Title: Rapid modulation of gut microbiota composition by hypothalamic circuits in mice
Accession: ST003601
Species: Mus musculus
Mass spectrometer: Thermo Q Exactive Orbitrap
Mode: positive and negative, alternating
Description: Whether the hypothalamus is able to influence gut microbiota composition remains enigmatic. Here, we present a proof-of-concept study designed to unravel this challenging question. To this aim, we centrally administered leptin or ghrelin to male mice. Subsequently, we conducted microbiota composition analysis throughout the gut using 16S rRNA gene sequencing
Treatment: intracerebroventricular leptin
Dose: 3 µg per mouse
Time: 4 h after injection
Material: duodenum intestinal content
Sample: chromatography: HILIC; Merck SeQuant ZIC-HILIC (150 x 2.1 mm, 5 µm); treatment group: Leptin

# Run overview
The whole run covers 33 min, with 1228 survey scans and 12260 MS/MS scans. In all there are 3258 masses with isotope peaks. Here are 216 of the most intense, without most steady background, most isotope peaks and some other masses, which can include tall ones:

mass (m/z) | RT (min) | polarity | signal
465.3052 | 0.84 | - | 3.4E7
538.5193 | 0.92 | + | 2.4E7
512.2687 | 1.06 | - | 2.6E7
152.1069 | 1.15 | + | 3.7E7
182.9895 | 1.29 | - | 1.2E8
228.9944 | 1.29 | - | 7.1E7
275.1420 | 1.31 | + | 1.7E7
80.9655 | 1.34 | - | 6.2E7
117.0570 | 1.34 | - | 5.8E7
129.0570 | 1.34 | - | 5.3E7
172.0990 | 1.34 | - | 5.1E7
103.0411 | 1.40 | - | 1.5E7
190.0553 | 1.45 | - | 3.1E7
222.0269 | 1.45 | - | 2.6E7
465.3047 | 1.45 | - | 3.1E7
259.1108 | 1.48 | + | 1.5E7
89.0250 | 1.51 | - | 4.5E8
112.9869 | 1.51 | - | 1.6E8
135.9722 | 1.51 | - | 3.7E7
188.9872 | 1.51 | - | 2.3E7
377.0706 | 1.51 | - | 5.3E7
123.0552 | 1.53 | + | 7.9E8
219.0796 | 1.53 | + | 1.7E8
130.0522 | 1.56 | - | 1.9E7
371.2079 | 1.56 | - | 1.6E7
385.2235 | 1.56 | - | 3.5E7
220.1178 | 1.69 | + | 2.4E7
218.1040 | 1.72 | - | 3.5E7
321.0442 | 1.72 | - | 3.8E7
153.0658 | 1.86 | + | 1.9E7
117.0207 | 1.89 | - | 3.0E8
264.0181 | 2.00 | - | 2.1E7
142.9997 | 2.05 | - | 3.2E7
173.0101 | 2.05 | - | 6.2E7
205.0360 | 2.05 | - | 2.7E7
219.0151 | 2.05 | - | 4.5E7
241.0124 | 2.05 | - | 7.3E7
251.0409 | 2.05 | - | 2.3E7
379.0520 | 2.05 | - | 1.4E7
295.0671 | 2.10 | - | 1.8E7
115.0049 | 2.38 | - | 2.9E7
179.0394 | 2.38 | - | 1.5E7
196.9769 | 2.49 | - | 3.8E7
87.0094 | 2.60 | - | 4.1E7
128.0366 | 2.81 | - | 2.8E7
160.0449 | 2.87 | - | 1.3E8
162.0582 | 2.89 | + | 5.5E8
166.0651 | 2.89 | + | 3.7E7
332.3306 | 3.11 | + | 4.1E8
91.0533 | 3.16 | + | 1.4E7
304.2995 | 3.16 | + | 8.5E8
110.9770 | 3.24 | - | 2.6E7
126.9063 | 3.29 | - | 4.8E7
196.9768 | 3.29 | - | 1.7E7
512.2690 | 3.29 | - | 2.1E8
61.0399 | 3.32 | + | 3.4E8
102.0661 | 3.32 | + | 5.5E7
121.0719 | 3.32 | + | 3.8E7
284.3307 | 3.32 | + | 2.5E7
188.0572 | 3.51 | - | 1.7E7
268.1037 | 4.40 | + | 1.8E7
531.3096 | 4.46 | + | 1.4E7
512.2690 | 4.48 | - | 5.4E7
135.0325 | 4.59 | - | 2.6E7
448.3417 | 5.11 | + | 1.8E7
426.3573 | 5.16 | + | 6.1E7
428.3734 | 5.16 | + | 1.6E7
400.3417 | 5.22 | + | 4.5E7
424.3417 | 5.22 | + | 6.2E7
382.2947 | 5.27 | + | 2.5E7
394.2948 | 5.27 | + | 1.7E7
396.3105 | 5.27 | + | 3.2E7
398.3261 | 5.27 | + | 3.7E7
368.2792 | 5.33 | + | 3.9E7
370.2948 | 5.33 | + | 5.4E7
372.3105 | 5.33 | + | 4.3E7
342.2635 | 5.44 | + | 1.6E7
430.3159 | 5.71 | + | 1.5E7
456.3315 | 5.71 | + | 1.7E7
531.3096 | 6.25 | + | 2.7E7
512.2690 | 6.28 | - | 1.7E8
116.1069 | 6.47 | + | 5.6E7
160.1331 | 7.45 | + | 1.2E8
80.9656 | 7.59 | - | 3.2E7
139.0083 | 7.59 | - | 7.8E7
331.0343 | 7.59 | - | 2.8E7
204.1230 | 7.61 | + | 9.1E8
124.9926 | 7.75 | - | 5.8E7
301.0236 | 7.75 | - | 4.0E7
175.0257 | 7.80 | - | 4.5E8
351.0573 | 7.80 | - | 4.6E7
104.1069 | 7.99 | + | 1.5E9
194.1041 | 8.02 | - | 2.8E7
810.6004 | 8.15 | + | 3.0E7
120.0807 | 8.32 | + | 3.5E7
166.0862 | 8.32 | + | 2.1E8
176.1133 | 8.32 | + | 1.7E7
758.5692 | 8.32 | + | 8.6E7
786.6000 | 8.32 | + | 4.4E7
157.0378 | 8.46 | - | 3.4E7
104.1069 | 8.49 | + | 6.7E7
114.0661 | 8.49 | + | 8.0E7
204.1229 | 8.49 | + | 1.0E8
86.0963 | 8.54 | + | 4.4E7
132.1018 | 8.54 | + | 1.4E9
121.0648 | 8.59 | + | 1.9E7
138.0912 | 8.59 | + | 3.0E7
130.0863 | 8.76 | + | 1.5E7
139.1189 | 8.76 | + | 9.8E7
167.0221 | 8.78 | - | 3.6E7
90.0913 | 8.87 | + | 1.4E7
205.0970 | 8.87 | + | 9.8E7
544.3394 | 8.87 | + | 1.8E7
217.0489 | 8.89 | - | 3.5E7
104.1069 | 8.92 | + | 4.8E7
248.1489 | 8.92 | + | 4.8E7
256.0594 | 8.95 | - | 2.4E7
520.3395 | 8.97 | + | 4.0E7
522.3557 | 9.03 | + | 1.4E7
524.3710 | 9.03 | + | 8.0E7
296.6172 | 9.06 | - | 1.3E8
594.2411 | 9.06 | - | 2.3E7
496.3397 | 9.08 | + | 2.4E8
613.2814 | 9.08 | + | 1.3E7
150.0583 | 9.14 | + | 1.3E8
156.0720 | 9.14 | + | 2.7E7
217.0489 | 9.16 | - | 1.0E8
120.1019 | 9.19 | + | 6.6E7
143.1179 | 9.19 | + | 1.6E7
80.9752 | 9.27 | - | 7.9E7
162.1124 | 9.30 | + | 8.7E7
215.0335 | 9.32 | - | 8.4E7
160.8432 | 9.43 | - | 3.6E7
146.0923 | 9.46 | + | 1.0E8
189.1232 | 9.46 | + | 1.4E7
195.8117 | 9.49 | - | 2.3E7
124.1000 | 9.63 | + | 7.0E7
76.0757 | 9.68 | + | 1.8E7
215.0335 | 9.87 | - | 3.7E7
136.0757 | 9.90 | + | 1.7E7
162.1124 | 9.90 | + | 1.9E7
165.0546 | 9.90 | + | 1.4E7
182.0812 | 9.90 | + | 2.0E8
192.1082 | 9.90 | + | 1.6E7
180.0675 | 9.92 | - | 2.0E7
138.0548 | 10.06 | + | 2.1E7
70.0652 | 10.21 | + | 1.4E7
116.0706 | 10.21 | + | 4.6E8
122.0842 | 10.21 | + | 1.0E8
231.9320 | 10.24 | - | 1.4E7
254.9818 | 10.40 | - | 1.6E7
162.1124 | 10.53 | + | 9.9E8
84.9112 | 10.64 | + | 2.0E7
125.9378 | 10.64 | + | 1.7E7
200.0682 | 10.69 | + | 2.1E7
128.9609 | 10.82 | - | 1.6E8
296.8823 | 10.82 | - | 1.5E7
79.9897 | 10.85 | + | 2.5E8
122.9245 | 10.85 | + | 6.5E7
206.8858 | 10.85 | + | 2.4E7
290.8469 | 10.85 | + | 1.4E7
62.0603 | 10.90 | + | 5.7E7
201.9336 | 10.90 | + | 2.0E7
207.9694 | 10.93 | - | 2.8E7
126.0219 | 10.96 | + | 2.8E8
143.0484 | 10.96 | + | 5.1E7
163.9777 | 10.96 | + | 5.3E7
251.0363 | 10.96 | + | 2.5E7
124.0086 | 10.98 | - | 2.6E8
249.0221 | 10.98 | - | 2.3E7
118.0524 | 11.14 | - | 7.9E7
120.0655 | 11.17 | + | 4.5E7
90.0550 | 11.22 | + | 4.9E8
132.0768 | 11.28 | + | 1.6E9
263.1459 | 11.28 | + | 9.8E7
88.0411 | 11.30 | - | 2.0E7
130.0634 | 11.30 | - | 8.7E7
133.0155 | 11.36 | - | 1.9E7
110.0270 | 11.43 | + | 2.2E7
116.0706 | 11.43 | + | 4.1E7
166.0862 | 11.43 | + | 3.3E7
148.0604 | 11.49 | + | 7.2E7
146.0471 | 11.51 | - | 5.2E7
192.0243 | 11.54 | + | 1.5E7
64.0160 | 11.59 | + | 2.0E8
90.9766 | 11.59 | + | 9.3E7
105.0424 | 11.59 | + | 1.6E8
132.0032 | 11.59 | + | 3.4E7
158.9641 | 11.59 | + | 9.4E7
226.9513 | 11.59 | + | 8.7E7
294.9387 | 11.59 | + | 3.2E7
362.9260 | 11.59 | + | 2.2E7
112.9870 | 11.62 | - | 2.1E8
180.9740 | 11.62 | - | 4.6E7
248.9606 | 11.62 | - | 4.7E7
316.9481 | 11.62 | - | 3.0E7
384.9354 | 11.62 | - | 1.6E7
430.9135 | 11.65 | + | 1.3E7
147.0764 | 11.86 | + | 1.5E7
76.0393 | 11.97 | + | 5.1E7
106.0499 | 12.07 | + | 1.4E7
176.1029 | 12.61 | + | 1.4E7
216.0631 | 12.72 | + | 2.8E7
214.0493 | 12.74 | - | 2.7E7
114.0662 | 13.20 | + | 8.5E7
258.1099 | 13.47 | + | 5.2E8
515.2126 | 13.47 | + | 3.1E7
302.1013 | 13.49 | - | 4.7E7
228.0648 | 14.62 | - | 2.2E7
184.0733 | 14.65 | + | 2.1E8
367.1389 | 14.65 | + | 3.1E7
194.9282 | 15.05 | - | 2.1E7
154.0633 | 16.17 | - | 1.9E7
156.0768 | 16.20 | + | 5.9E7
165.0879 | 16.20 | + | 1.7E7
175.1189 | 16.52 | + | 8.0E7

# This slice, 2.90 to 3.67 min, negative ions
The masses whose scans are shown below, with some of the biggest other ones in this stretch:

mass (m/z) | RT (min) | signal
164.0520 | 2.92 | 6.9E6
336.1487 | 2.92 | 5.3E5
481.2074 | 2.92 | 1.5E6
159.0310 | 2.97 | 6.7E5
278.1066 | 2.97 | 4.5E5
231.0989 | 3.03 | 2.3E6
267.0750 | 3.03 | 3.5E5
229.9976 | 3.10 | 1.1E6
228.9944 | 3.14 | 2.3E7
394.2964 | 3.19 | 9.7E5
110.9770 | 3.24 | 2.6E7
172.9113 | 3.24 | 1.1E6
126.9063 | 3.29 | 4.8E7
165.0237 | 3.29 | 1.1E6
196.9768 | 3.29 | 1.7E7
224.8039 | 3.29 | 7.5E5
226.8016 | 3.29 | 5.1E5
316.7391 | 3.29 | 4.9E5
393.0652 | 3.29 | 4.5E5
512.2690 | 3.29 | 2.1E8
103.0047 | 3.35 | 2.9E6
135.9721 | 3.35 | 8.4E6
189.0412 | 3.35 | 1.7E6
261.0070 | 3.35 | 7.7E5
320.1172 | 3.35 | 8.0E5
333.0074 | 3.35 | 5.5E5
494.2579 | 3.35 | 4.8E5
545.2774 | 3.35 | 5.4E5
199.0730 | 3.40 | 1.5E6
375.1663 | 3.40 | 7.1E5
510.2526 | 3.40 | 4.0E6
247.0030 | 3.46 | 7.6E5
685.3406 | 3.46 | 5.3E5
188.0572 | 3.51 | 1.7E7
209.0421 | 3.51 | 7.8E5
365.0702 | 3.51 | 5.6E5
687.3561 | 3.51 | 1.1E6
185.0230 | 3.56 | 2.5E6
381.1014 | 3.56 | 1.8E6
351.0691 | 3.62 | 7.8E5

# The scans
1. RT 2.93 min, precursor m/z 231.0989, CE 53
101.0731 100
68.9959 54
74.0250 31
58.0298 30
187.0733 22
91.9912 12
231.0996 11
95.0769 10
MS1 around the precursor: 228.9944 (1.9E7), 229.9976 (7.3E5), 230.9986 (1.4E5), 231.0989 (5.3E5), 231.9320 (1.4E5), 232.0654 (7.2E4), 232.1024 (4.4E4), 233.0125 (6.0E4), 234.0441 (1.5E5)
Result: Ion C9H15N2O5-, likely [M-H]- of C9H16N2O5; structure open. Class: Carboxylic acids and derivatives.
Fragment ions:
58.0298 C2H4NO-
74.0250 C2H4NO2-
101.0731 C4H9N2O-
187.0733 C7H11N2O4-
231.0996 precursor
Possible structures for C9H16N2O5 [M-H]- (probability):
2-[[(2S)-2-acetamidopropanoyl]amino]-3-hydroxybutanoic acid, CC(=O)NC(C)C(=O)NC(C(=O)O)C(C)O (in silico): 20%
other: 80%

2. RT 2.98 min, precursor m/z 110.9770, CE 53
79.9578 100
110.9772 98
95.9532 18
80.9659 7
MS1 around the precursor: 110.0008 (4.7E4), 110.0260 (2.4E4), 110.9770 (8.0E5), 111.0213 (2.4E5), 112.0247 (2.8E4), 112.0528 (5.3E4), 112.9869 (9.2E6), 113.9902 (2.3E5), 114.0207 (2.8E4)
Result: Reads as inorganic or metal-containing ion.

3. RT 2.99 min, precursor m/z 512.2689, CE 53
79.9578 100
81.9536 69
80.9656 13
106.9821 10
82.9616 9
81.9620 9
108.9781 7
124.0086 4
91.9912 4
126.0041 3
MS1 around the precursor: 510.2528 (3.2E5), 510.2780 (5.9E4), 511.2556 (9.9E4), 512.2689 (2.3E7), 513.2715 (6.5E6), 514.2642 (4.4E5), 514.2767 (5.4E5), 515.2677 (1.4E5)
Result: Ion C26H42NO7S-, likely [M-H]- of C26H43NO7S; structure open.
Fragment ions:
80.9656 HO3S-
Possible structures for C26H43NO7S [M-H]- (probability):
CC(C=CC(=O)NCCS(=O)(=O)O)C1CCC2C3C(O)C(O)C4CC(O)CCC4(C)C3CCC12C: 15%
CC(CCC(=O)NCCS(=O)(=O)O)C1CCC2C3C(O)C=C4CC(O)CCC4(C)C3CC(O)C12C (in silico): 3%
other: 82%

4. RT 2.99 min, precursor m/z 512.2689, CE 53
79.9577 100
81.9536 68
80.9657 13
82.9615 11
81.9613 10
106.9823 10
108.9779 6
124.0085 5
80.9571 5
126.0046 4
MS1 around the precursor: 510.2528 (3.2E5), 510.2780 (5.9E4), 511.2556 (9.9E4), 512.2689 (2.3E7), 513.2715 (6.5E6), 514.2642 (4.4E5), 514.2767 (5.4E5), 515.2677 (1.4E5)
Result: Ion C26H42NO7S-, likely [M-H]- of C26H43NO7S; structure open.
Fragment ions:
80.9657 HO3S-
124.0085 C2H6NO3S-
126.0046 CH4NO6-
Possible structures for C26H43NO7S [M-H]- (probability):
CC(C=CC(=O)NCCS(=O)(=O)O)C1CCC2C3C(O)C(O)C4CC(O)CCC4(C)C3CCC12C: 15%
CC(CCC(=O)NCCS(=O)(=O)O)C1CCC2C3C(O)C=C4CC(O)CCC4(C)C3CC(O)C12C (in silico): 3%
other: 82%

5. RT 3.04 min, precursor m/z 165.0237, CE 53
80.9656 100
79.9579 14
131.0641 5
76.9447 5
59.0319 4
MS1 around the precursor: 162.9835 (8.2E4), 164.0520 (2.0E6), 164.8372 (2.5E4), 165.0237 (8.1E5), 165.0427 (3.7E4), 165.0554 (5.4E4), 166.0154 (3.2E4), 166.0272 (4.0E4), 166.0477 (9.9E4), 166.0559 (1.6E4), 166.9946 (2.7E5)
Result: Reads as inorganic or metal-containing ion.

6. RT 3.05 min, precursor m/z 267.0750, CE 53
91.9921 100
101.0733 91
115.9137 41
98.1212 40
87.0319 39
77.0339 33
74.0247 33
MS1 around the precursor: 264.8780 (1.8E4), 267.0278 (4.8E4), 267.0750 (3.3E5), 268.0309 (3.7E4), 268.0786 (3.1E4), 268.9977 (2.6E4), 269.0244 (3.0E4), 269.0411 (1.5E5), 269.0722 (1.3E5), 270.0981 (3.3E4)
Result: Comes out with scan 1, and together they fit one molecule, C9H16N2O5, as [M-H]- there and [M+Cl]- here. So this ion is probably C9H16ClN2O5-.

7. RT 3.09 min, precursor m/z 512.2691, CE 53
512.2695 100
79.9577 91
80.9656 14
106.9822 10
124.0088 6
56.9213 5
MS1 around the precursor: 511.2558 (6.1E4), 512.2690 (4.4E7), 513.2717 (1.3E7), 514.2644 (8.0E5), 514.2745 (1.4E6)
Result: Ion C26H42NO7S-, likely [M-H]- of C26H43NO7S; structure open. Class: Steroids and steroid derivatives.
Fragment ions:
80.9656 HO3S-
512.2695 precursor
Possible structures for C26H43NO7S [M-H]- (probability):
CC(C=CC(=O)NCCS(=O)(=O)O)C1CCC2C3C(O)C(O)C4CC(O)CCC4(C)C3CCC12C: 9%
CC(CCC(=O)NCCS(=O)(=O)O)C1CCC2C3C(O)C=C4CC(O)CCC4(C)C3CC(O)C12C (in silico): 4%
other: 87%

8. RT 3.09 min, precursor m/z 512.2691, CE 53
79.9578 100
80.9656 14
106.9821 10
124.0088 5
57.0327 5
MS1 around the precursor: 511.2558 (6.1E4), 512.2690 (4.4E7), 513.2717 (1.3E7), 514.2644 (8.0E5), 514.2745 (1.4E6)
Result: Ion C26H42NO7S-, likely [M-H]- of C26H43NO7S; structure open.
Fragment ions:
80.9656 HO3S-
Possible structures for C26H43NO7S [M-H]- (probability):
CC(C=CC(=O)NCCS(=O)(=O)O)C1CCC2C3C(O)C(O)C4CC(O)CCC4(C)C3CCC12C: 9%
CC(CCC(=O)NCCS(=O)(=O)O)C1CCC2C3C(O)C=C4CC(O)CCC4(C)C3CC(O)C12C (in silico): 4%
other: 87%

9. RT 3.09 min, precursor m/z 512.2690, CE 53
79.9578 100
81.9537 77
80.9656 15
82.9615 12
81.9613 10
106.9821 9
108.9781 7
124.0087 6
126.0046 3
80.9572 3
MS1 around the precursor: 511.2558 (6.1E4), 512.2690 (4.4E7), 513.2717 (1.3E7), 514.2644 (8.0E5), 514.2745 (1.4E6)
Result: Ion C26H42NO7S-, likely [M-H]- of C26H43NO7S; structure open.
Fragment ions:
80.9656 HO3S-
Possible structures for C26H43NO7S [M-H]- (probability):
CC(C=CC(=O)NCCS(=O)(=O)O)C1CCC2C3C(O)C(O)C4CC(O)CCC4(C)C3CCC12C: 15%
CC(CCC(=O)NCCS(=O)(=O)O)C1CCC2C3C(O)C=C4CC(O)CCC4(C)C3CC(O)C12C (in silico): 3%
other: 82%

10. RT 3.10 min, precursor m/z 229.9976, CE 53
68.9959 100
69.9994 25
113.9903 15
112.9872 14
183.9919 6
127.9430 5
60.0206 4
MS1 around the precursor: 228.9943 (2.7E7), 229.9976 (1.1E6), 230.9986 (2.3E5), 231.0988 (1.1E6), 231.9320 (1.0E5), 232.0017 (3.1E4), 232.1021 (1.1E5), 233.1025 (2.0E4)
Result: Ion formula C4H3F6O4-; adduct and structure open. Class: Organooxygen compounds. The selected precursor is its M+1 isotope peak.

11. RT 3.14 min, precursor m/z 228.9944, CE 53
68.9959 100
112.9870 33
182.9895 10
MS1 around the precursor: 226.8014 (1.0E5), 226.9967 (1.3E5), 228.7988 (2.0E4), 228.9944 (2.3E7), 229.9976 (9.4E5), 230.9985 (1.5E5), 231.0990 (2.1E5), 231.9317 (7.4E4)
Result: Ion formula C4H3F6O4-; adduct and structure open. Class: Organooxygen compounds.
Fragment ions:
68.9959 CF3-
182.9895 C3HF6O2-

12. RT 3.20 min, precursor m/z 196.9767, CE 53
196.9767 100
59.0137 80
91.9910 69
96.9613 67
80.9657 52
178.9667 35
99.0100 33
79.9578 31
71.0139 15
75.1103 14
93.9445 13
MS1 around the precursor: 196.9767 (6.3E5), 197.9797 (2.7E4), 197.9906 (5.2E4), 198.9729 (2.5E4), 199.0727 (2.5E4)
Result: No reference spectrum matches. No confident formula. Losses from the precursor: H2O to 178.9667. Low-mass fragments fit 71.0139 C3H3O2-, 59.0137 C2H3O2-.

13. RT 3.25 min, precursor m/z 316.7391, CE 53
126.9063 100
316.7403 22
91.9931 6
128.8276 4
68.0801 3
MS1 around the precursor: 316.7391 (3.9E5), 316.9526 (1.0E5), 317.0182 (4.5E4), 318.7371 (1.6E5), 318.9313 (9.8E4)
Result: Reads as inorganic or metal-containing ion.

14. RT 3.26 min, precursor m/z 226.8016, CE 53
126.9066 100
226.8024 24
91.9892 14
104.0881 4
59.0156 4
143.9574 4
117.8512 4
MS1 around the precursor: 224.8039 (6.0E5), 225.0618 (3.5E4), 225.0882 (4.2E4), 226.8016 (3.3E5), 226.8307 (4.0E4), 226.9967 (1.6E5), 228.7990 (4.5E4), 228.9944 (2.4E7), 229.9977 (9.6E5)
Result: Reads as inorganic or metal-containing ion.

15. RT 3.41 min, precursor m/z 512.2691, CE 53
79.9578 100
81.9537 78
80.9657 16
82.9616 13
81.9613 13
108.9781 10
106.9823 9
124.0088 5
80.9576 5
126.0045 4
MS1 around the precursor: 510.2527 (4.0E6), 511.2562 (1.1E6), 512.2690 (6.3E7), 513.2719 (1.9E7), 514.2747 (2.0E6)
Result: Ion C26H42NO7S-, likely [M-H]- of C26H43NO7S; structure open.
Fragment ions:
80.9657 HO3S-
Possible structures for C26H43NO7S [M-H]- (probability):
CC(C=CC(=O)NCCS(=O)(=O)O)C1CCC2C3C(O)C(O)C4CC(O)CCC4(C)C3CCC12C: 15%
CC(CCC(=O)NCCS(=O)(=O)O)C1CCC2C3C(O)C=C4CC(O)CCC4(C)C3CC(O)C12C (in silico): 3%
other: 82%

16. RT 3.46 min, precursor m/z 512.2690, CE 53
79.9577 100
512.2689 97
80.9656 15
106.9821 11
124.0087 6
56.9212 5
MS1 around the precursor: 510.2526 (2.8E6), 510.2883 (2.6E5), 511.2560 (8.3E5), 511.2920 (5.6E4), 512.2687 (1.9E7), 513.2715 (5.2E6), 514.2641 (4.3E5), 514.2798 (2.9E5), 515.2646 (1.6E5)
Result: Ion C26H42NO7S-, likely [M-H]- of C26H43NO7S; structure open. Class: Steroids and steroid derivatives.
Fragment ions:
80.9656 HO3S-
512.2689 precursor
Possible structures for C26H43NO7S [M-H]- (probability):
CC(C=CC(=O)NCCS(=O)(=O)O)C1CCC2C3C(O)C(O)C4CC(O)CCC4(C)C3CCC12C: 9%
CC(CCC(=O)NCCS(=O)(=O)O)C1CCC2C3C(O)C=C4CC(O)CCC4(C)C3CC(O)C12C (in silico): 4%
other: 87%

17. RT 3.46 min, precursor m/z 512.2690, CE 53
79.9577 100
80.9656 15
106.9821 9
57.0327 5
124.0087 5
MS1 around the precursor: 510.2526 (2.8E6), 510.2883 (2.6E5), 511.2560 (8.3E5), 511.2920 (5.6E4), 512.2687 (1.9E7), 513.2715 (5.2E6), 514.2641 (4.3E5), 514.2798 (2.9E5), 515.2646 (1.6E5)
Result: Ion C26H42NO7S-, likely [M-H]- of C26H43NO7S; structure open.
Fragment ions:
80.9656 HO3S-
Possible structures for C26H43NO7S [M-H]- (probability):
CC(C=CC(=O)NCCS(=O)(=O)O)C1CCC2C3C(O)C(O)C4CC(O)CCC4(C)C3CCC12C: 9%
CC(CCC(=O)NCCS(=O)(=O)O)C1CCC2C3C(O)C=C4CC(O)CCC4(C)C3CC(O)C12C (in silico): 4%
other: 87%

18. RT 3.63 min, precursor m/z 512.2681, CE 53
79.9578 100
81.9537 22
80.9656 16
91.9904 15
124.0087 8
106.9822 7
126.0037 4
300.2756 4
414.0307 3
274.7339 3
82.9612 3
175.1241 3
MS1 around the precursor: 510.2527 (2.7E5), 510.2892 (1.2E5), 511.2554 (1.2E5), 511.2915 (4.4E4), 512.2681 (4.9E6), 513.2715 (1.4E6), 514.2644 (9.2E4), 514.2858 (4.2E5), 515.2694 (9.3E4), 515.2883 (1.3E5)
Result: Ion C26H42NO7S-, likely [M-H]- of C26H43NO7S; structure open.
Fragment ions:
80.9656 HO3S-
Possible structures for C26H43NO7S [M-H]- (probability):
CC(C=CC(=O)NCCS(=O)(=O)O)C1CCC2C3C(O)C(O)C4CC(O)CCC4(C)C3CCC12C: 15%
CC(CCC(=O)NCCS(=O)(=O)O)C1CCC2C3C(O)C=C4CC(O)CCC4(C)C3CC(O)C12C (in silico): 3%
other: 82%

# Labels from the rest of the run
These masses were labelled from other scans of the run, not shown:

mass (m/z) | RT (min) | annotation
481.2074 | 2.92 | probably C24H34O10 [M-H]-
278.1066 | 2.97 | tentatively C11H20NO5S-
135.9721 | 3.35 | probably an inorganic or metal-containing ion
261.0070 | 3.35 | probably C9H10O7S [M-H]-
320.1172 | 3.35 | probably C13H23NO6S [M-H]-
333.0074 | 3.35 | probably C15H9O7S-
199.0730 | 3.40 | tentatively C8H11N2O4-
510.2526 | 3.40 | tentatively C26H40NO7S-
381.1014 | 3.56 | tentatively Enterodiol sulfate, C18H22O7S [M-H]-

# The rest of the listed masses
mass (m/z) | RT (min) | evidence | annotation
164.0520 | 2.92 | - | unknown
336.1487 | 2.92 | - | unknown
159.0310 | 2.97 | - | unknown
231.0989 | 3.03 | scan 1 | probably C9H16N2O5 [M-H]-
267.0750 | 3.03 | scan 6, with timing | probably [M+Cl]- of the molecule that gives 231.0989 (C9H16N2O5)
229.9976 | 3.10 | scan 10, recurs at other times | perhaps an isotope peak of C4H3F6O4- (perhaps background, or a peak's tail)
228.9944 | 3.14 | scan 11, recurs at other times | C4H3F6O4- (perhaps background, or a peak's tail)
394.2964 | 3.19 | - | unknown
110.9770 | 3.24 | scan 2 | probably an inorganic or metal-containing ion
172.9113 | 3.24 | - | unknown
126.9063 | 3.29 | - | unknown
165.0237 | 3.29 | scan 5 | probably an inorganic or metal-containing ion
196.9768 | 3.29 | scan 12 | unknown
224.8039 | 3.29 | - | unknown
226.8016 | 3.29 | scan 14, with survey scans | probably an isotope peak of 224.8039
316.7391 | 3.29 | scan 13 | probably an inorganic or metal-containing ion
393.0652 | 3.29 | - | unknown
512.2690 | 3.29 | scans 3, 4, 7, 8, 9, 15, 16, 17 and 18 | probably C26H43NO7S [M-H]-
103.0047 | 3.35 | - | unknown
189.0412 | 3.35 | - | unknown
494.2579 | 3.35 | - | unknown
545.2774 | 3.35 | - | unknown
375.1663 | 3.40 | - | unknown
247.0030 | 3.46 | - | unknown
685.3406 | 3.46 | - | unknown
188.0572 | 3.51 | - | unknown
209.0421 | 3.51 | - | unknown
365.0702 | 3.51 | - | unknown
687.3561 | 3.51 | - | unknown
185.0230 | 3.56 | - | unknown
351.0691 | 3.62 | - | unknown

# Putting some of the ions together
- At 3.03 min, 2 masses probably come from one molecule, C9H16N2O5: 231.0989 [M-H]- and 267.0750 [M+Cl]-.